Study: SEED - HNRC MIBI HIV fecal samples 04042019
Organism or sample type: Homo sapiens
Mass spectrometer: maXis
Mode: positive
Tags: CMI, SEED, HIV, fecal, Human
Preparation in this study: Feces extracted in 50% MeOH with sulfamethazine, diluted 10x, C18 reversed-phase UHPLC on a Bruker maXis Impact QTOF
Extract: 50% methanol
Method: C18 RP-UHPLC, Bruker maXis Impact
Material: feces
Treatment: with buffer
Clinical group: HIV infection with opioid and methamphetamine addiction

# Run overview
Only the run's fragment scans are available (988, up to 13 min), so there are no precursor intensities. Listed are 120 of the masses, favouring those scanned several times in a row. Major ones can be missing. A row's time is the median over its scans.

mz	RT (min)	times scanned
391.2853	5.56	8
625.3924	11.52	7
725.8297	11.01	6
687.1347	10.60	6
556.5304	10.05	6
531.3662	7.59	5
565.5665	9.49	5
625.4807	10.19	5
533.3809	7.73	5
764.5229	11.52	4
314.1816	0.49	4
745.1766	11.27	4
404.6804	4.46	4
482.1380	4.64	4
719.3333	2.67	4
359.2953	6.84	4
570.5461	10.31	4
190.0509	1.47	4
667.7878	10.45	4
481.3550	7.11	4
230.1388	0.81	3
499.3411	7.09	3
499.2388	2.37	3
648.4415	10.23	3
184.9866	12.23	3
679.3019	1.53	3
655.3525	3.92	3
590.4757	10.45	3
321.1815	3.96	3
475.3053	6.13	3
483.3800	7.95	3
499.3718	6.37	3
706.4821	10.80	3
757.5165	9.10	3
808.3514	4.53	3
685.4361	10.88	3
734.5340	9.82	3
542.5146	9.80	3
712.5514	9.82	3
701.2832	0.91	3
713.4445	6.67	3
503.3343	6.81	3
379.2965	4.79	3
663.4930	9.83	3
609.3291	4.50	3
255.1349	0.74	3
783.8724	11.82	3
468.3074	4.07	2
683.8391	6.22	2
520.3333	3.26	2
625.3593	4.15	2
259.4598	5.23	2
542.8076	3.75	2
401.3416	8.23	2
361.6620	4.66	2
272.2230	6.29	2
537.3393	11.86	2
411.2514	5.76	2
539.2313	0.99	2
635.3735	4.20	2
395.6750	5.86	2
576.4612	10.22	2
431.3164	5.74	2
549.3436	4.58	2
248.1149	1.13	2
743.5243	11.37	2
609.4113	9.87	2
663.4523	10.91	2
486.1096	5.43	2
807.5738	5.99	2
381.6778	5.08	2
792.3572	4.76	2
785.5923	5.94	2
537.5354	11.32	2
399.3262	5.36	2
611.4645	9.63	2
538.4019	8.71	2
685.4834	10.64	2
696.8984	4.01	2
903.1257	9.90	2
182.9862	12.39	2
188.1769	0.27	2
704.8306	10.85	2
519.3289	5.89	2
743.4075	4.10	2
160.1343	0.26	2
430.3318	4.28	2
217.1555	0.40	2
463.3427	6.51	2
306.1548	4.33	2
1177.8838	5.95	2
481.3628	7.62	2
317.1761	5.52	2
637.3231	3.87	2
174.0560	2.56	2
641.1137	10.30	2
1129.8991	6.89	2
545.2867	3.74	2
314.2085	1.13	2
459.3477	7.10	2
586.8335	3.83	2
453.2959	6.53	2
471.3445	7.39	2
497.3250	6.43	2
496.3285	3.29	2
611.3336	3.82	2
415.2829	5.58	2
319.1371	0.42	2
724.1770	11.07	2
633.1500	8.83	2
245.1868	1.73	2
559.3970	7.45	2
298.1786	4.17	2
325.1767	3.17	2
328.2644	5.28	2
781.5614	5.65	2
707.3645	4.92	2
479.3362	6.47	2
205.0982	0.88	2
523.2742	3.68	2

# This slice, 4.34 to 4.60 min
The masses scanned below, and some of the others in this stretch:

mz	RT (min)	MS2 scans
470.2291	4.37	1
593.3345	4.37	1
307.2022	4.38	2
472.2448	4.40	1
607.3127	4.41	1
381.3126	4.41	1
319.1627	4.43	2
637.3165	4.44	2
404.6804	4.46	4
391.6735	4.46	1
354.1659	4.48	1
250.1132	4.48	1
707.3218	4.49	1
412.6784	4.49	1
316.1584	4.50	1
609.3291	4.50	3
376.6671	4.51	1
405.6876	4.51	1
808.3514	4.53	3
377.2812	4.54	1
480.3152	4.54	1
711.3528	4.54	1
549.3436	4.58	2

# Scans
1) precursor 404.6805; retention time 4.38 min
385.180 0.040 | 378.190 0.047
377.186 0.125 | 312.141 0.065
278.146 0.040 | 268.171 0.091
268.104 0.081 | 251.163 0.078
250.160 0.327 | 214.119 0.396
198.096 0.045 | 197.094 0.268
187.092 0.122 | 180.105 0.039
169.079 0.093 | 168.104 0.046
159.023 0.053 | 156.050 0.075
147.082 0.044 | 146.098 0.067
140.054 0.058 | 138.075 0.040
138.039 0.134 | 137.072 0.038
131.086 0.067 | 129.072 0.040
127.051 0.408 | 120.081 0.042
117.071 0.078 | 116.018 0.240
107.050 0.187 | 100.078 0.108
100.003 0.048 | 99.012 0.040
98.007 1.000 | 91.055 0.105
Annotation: By mass alone: 117.071 C9H9+, 100.078 C5H10NO+, 91.055 C7H7+.

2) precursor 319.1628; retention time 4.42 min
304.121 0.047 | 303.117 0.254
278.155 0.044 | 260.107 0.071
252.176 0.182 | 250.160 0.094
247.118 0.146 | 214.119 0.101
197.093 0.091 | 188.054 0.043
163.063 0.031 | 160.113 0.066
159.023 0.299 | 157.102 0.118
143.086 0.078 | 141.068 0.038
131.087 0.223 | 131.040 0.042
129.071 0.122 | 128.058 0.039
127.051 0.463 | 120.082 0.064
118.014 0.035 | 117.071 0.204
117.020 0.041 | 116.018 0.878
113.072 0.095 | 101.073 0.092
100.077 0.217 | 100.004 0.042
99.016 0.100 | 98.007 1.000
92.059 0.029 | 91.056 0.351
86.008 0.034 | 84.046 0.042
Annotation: By mass alone: 160.113 C11H14N+, 131.087 C10H11+, 120.082 C8H10N+, 117.071 C9H9+, 113.072 C5H9N2O+, 101.073 C4H9N2O+, 91.056 C7H7+. Possible markers: 91.056 (benzyl or tropylium).

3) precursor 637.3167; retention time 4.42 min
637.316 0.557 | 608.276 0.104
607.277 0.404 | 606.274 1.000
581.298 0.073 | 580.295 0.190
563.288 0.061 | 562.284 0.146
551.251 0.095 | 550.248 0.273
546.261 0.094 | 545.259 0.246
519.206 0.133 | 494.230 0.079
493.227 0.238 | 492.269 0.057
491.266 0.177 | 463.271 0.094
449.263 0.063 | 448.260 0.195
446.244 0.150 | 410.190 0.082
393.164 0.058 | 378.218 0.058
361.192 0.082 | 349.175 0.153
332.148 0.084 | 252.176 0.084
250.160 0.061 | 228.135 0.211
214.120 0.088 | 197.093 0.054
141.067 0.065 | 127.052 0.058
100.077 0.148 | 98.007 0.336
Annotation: [M+H]+ of C33H44N6O5S, probably CNC(=O)NC(CCN1CCOCC1)C(=O)NC(CCC(Cc1ccccc1)NC(=O)OCc1cncs1)Cc1ccccc1. Likely class: Carboxylic acids and derivatives.
Structure candidates for C33H44N6O5S [M+H]+, most likely first: 0.79 CNC(=O)NC(CCN1CCOCC1)C(=O)NC(CCC(Cc1ccccc1)NC(=O)OCc1cncs1)Cc1ccccc1; 0.21 something else
Annotated peaks: 637.316 C33H45N6O5S+ (precursor); 606.274 C32H40N5O5S+ (CH5N lost); 580.295 C31H42N5O4S+ (C2H3NO lost); 562.284 C31H40N5O3S+ (C2H5NO2 lost); 550.248 C29H36N5O4S+ (C4H9NO lost); 519.206 C28H31N4O4S+; 228.135 C10H18N3O3+ from *C(=O)C(CCN1CCOCC1)NC(=O)NC; 214.120 C9H16N3O3+; 197.093 C9H13N2O3+; 141.067 C6H9N2O2+; 127.052 C5H7N2O2+; 100.077 C5H10NO+ methylene-morpholinium; 98.007 C4H4NS+ from *Cc1cncs1

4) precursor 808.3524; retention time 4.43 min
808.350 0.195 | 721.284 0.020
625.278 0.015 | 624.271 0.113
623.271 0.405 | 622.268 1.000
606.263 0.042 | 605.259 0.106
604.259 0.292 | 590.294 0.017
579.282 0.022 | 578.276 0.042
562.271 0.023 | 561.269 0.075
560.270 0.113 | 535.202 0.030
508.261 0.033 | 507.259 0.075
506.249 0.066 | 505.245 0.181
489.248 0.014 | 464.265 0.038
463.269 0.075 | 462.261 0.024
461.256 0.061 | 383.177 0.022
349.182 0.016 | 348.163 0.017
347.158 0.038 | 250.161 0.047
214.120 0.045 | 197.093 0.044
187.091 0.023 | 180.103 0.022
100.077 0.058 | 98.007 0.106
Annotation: Ion C40H54N7O7S2+, likely [M+H]+ of C40H53N7O7S2; structure open. Likely class: Carboxylic acids and derivatives.
Structure candidates for C40H53N7O7S2 [M+H]+, most likely first: 0.04 CN(Cc1csc(C(C)(C)O)n1)C(=O)NC(CCN1CCOCC1)C(=O)NC(Cc1ccccc1)C(O)CC(Cc1ccccc1)NC(=O)OCc1cncs1 (in silico); 0.04 CN(Cc1csc(C(C)(C)O)n1)C(=O)NC(CCN1CCOCC1)C(=O)NC(CCC(Cc1ccccc1)NC(=O)OCc1cncs1)C(O)c1ccccc1 (in silico); 0.03 CN(Cc1csc(C(C)(C)O)n1)C(=O)NC(CCN1CCOCC1)C(=O)NC(CCC(Cc1ccccc1)NC(=O)OCc1cncs1)Cc1ccccc1O (in silico); 0.89 something else
Annotated peaks: 808.350 C40H54N7O7S2+ (precursor); 214.120 C9H16N3O3+; 197.093 C9H13N2O3+; 100.077 C5H10NO+; 98.007 C4H4NS+

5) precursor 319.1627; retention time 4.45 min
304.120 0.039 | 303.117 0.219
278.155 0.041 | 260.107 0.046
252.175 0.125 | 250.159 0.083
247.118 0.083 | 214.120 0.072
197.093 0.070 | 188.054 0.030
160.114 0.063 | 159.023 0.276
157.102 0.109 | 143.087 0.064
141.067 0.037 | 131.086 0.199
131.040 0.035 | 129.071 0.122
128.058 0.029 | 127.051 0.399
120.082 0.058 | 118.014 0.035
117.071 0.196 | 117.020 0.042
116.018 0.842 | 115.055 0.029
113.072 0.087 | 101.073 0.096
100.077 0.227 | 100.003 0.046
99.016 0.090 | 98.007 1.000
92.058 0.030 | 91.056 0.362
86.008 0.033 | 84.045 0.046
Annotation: By mass alone: 160.114 C11H14N+, 120.082 C8H10N+, 117.071 C9H9+, 113.072 C5H9N2O+, 101.073 C4H9N2O+, 91.056 C7H7+. Possible markers: 91.056 (benzyl or tropylium).

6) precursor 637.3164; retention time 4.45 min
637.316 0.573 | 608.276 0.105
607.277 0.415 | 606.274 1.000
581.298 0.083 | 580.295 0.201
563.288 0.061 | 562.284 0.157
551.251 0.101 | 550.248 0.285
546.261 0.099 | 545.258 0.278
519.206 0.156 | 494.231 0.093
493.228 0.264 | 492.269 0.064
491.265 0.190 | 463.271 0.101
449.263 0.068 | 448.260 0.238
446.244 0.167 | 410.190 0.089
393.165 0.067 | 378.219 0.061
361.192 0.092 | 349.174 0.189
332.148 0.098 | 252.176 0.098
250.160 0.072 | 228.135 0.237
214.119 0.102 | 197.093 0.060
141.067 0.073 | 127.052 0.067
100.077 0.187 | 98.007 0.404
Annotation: [M+H]+ of C33H44N6O5S, probably CNC(=O)NC(CCN1CCOCC1)C(=O)NC(CCC(Cc1ccccc1)NC(=O)OCc1cncs1)Cc1ccccc1. Likely class: Carboxylic acids and derivatives. This scan alone may not settle the call.
Structure candidates for C33H44N6O5S [M+H]+, most likely first: 0.74 CNC(=O)NC(CCN1CCOCC1)C(=O)NC(CCC(Cc1ccccc1)NC(=O)OCc1cncs1)Cc1ccccc1; 0.26 something else
Annotated peaks: 637.316 C33H45N6O5S+ (precursor); 606.274 C32H40N5O5S+ (CH5N lost); 580.295 C31H42N5O4S+ (C2H3NO lost); 562.284 C31H40N5O3S+ (C2H5NO2 lost); 550.248 C29H36N5O4S+ (C4H9NO lost); 519.206 C28H31N4O4S+; 228.135 C10H18N3O3+ from *C(=O)C(CCN1CCOCC1)NC(=O)NC; 214.119 C9H16N3O3+; 197.093 C9H13N2O3+; 141.067 C6H9N2O2+; 127.052 C5H7N2O2+; 100.077 C5H10NO+ methylene-morpholinium; 98.007 C4H4NS+ from *Cc1cncs1

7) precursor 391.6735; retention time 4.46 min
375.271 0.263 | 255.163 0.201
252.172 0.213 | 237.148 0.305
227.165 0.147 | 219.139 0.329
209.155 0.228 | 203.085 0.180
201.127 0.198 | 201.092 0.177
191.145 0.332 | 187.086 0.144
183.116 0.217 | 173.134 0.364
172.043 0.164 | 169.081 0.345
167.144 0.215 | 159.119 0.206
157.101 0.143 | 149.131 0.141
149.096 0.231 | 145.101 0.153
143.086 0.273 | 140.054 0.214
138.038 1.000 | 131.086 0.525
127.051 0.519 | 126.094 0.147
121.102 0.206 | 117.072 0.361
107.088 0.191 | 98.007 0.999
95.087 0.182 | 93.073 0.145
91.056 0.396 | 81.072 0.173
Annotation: By mass alone: 159.119 C12H15+, 126.094 C7H12NO+, 95.087 C7H11+, 91.056 C7H7+, 81.072 C6H9+. Possible markers: 91.056 (benzyl or tropylium).

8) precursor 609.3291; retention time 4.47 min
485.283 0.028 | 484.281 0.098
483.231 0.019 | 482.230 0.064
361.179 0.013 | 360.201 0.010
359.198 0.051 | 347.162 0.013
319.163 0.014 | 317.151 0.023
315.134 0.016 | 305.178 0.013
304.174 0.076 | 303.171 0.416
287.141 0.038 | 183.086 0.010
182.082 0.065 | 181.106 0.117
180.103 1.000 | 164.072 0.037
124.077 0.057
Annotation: Ion C33H45N4O7+, likely [M+H]+ of C33H44N4O7; structure open. Likely class: Tetrapyrroles and derivatives.
Annotated peaks: 484.281 C27H38N3O5+; 482.230 C26H32N3O6+; 182.082 C9H12NO3+; 180.103 C10H14NO2+; 124.077 C7H10NO+

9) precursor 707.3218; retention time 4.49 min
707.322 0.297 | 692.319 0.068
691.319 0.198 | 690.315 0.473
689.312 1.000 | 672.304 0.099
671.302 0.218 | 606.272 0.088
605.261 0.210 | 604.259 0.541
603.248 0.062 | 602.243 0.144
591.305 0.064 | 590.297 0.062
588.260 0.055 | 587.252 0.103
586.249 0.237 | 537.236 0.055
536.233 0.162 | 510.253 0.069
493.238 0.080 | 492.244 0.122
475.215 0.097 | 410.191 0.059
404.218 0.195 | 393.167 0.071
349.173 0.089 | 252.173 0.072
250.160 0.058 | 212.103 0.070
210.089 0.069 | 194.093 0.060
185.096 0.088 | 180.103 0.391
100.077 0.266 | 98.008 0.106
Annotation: Ranked ion formulas (unconfirmed): C39H48FN2O7S+ 0.70; C38H47N2O11+ 0.25. If right, neutral C39H47FN2O7S, [M+H]+. If C39H48FN2O7S+: fragments: 689.312 C39H46FN2O6S+, 671.302 C39H44FN2O5S+, 602.243 C35H37FNO5S+, 536.233 C31H35FNO4S+, 100.077 C5H10NO+. Neutral losses: H2O to 689.312, 2 H2O to 671.302.

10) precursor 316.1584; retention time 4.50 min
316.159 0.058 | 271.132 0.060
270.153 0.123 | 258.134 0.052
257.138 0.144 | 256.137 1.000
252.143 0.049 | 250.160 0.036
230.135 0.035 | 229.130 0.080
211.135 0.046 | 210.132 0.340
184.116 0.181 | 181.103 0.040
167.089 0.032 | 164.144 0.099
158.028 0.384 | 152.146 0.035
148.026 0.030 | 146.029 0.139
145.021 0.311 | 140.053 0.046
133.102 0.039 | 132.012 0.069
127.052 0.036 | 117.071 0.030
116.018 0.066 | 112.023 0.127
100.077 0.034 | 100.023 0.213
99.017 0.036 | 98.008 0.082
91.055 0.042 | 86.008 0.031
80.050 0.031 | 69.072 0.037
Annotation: Ion formula probably C15H26NO4S+.
Annotated peaks: 316.159 C15H26NO4S+ (precursor); 270.153 C14H24NO2S+ (CH2O2 lost); 256.137 C13H22NO2S+ (C2H4O2 lost); 252.143 C14H22NOS+ (CH2O2 + H2O lost); 210.132 C12H20NS+; 184.116 C10H18NS+; 181.103 C14H13+; 164.144 C11H18N+; 158.028 C6H8NO2S+; 146.029 C5H8NO2S+; 140.053 C7H10NS+; 132.012 C4H6NO2S+; 116.018 C4H6NOS+; 112.023 C5H6NS+; 100.023 C4H6NS+; 98.008 C4H4NS+; 91.055 C7H7+

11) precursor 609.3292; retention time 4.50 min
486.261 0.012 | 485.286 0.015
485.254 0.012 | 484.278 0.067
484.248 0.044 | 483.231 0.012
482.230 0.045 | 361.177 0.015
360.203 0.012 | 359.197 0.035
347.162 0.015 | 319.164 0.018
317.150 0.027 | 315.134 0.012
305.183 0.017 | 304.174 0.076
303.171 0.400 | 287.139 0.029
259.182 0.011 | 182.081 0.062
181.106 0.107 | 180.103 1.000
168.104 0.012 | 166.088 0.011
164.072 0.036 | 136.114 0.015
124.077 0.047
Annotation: Ion C33H45N4O7+, likely [M+H]+ of C33H44N4O7; structure open. Likely class: Tetrapyrroles and derivatives.
Annotated peaks: 482.230 C26H32N3O6+; 180.103 C10H14NO2+; 124.077 C7H10NO+

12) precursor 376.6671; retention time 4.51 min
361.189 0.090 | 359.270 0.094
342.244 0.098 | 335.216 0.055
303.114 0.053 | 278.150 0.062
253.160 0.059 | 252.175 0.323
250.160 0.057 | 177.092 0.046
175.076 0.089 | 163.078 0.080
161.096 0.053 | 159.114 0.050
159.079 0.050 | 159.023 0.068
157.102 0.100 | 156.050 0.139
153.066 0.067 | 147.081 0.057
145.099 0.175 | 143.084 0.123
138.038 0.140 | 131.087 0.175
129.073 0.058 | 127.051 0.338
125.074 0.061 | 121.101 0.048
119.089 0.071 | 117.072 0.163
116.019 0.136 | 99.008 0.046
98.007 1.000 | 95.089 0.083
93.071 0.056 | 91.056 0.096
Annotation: By mass alone: 131.087 C10H11+, 93.071 C7H9+, 91.056 C7H7+.

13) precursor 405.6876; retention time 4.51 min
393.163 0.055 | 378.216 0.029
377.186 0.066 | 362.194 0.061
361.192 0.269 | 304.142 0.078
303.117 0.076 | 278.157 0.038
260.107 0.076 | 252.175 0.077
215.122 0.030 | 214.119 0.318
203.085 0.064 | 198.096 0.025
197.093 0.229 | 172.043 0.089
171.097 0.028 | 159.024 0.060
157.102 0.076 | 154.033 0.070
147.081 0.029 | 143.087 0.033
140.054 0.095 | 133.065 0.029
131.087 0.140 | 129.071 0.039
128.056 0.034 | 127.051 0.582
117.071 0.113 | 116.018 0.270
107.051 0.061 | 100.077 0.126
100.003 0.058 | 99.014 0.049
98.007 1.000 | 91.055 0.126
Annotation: By mass alone: 131.087 C10H11+, 100.003 C3H2NO3+, 91.055 C7H7+.

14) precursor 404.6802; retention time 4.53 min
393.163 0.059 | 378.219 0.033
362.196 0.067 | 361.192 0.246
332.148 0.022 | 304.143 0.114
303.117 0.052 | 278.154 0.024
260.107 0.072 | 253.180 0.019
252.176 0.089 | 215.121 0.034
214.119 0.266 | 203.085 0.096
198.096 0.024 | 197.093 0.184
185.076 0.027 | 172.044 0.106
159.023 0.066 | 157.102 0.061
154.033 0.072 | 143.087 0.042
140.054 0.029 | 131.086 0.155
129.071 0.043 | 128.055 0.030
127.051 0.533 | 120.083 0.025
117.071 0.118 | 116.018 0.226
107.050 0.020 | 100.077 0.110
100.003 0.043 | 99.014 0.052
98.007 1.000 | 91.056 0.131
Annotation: By mass alone: 117.071 C9H9+, 91.056 C7H7+.

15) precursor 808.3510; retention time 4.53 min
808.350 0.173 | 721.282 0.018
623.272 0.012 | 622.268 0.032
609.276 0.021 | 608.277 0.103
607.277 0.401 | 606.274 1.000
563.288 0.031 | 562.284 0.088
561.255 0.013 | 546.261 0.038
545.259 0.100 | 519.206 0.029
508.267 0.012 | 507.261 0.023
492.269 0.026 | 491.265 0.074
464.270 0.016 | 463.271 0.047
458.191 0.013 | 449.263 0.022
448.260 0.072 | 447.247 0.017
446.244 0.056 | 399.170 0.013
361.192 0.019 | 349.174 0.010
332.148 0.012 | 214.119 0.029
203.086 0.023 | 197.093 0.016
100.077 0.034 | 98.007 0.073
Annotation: Ion C40H54N7O7S2+, likely [M+H]+ of C40H53N7O7S2; structure open. Likely class: Carboxylic acids and derivatives.
Structure candidates for C40H53N7O7S2 [M+H]+, most likely first: 0.08 CN(Cc1csc(C(C)(C)OO)n1)C(=O)NC(CCN1CCOCC1)C(=O)NC(CCC(Cc1ccccc1)NC(=O)OCc1cncs1)Cc1ccccc1 (in silico); 0.07 CN(Cc1csc(C(C)(O)CO)n1)C(=O)NC(CCN1CCOCC1)C(=O)NC(CCC(Cc1ccccc1)NC(=O)OCc1cncs1)Cc1ccccc1 (in silico); 0.85 something else
Annotated peaks: 808.350 C40H54N7O7S2+ (precursor); 98.007 C4H4NS+

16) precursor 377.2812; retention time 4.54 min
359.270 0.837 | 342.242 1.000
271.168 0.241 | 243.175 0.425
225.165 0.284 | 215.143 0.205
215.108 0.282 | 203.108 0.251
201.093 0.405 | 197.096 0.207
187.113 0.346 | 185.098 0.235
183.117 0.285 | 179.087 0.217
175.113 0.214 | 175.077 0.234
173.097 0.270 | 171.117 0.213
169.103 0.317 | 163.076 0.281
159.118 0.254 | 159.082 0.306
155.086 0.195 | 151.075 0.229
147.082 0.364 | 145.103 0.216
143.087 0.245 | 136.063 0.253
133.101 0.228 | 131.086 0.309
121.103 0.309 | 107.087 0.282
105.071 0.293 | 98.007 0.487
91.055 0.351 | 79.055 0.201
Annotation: Ion formula probably C22H37N2O3+.
Annotated peaks: 359.270 C22H35N2O2+ (H2O lost); 342.242 C22H32NO2+ (H2O + NH3 lost); 243.175 C17H23O+; 203.108 C13H15O2+; 201.093 C13H13O2+; 197.096 C14H13O+; 187.113 C13H15O+; 185.098 C13H13O+; 183.117 C14H15+; 179.087 C14H11+; 175.113 C12H15O+; 175.077 C11H11O2+; 173.097 C12H13O+; 171.117 C13H15+; 169.103 C13H13+; 163.076 C10H11O2+; 159.118 C12H15+; 159.082 C11H11O+; 155.086 C12H11+; 151.075 C9H11O2+; 147.082 C10H11O+; 145.103 C11H13+; 143.087 C11H11+; 133.101 C10H13+; 131.086 C10H11+; 121.103 C9H13+; 107.087 C8H11+; 105.071 C8H9+; 91.055 C7H7+; 79.055 C6H7+

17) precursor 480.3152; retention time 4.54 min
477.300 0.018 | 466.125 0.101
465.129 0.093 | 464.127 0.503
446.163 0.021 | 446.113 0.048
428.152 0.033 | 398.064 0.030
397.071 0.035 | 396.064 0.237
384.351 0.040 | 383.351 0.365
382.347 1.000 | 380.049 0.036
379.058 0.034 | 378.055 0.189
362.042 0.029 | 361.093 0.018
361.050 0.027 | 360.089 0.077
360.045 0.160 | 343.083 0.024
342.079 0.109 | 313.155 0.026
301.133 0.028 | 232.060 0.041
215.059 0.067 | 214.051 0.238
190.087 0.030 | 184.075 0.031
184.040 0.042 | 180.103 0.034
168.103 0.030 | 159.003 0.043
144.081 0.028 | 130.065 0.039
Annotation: Ion formula probably C27H46NO4S+. This scan alone may not settle the call.

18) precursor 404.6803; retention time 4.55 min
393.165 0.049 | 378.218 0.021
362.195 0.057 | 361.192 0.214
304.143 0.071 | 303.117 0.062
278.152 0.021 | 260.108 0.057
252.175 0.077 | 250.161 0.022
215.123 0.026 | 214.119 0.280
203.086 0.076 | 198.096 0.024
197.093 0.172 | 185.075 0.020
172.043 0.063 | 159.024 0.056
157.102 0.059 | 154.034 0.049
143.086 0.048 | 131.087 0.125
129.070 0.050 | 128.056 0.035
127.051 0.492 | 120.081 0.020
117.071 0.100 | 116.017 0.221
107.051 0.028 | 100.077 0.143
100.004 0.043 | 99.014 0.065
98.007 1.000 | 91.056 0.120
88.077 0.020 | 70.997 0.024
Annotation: By mass alone: 131.087 C10H11+, 117.071 C9H9+.

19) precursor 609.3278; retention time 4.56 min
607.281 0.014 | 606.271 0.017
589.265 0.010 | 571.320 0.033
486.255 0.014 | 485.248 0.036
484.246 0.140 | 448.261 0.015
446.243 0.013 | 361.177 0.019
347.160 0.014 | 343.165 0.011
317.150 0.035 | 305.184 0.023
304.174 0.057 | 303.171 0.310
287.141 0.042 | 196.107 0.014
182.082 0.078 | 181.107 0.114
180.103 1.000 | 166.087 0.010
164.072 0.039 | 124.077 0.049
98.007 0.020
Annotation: Ion C33H45N4O7+, likely [M+H]+ of C33H44N4O7; structure open. Likely class: Tetrapyrroles and derivatives.
Annotated peaks: 484.246 C26H34N3O6+; 287.141 C16H19N2O3+; 182.082 C9H12NO3+; 180.103 C10H14NO2+; 124.077 C7H10NO+

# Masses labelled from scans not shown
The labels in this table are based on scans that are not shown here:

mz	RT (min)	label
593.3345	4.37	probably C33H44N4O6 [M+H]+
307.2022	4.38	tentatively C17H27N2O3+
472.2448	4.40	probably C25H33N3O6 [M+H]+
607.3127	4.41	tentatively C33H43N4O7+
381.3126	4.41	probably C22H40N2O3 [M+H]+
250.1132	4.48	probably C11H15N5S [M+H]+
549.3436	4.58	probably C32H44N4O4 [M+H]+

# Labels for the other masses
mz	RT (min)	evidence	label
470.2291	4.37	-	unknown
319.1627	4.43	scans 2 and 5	unknown
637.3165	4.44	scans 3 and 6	likely CNC(=O)NC(CCN1CCOCC1)C(=O)NC(CCC(Cc1ccccc1)NC(=O)OCc1cncs1)Cc1ccccc1, C33H44N6O5S [M+H]+
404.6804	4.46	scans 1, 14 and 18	unknown
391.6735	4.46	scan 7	unknown
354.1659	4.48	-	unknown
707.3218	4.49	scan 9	unknown
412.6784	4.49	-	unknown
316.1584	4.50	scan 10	tentatively C15H26NO4S+
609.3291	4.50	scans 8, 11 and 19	probably C33H44N4O7 [M+H]+
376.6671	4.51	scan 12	unknown
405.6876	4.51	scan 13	unknown
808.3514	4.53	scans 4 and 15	probably C40H53N7O7S2 [M+H]+
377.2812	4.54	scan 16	tentatively C22H37N2O3+
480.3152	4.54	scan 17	tentatively C27H46NO4S+
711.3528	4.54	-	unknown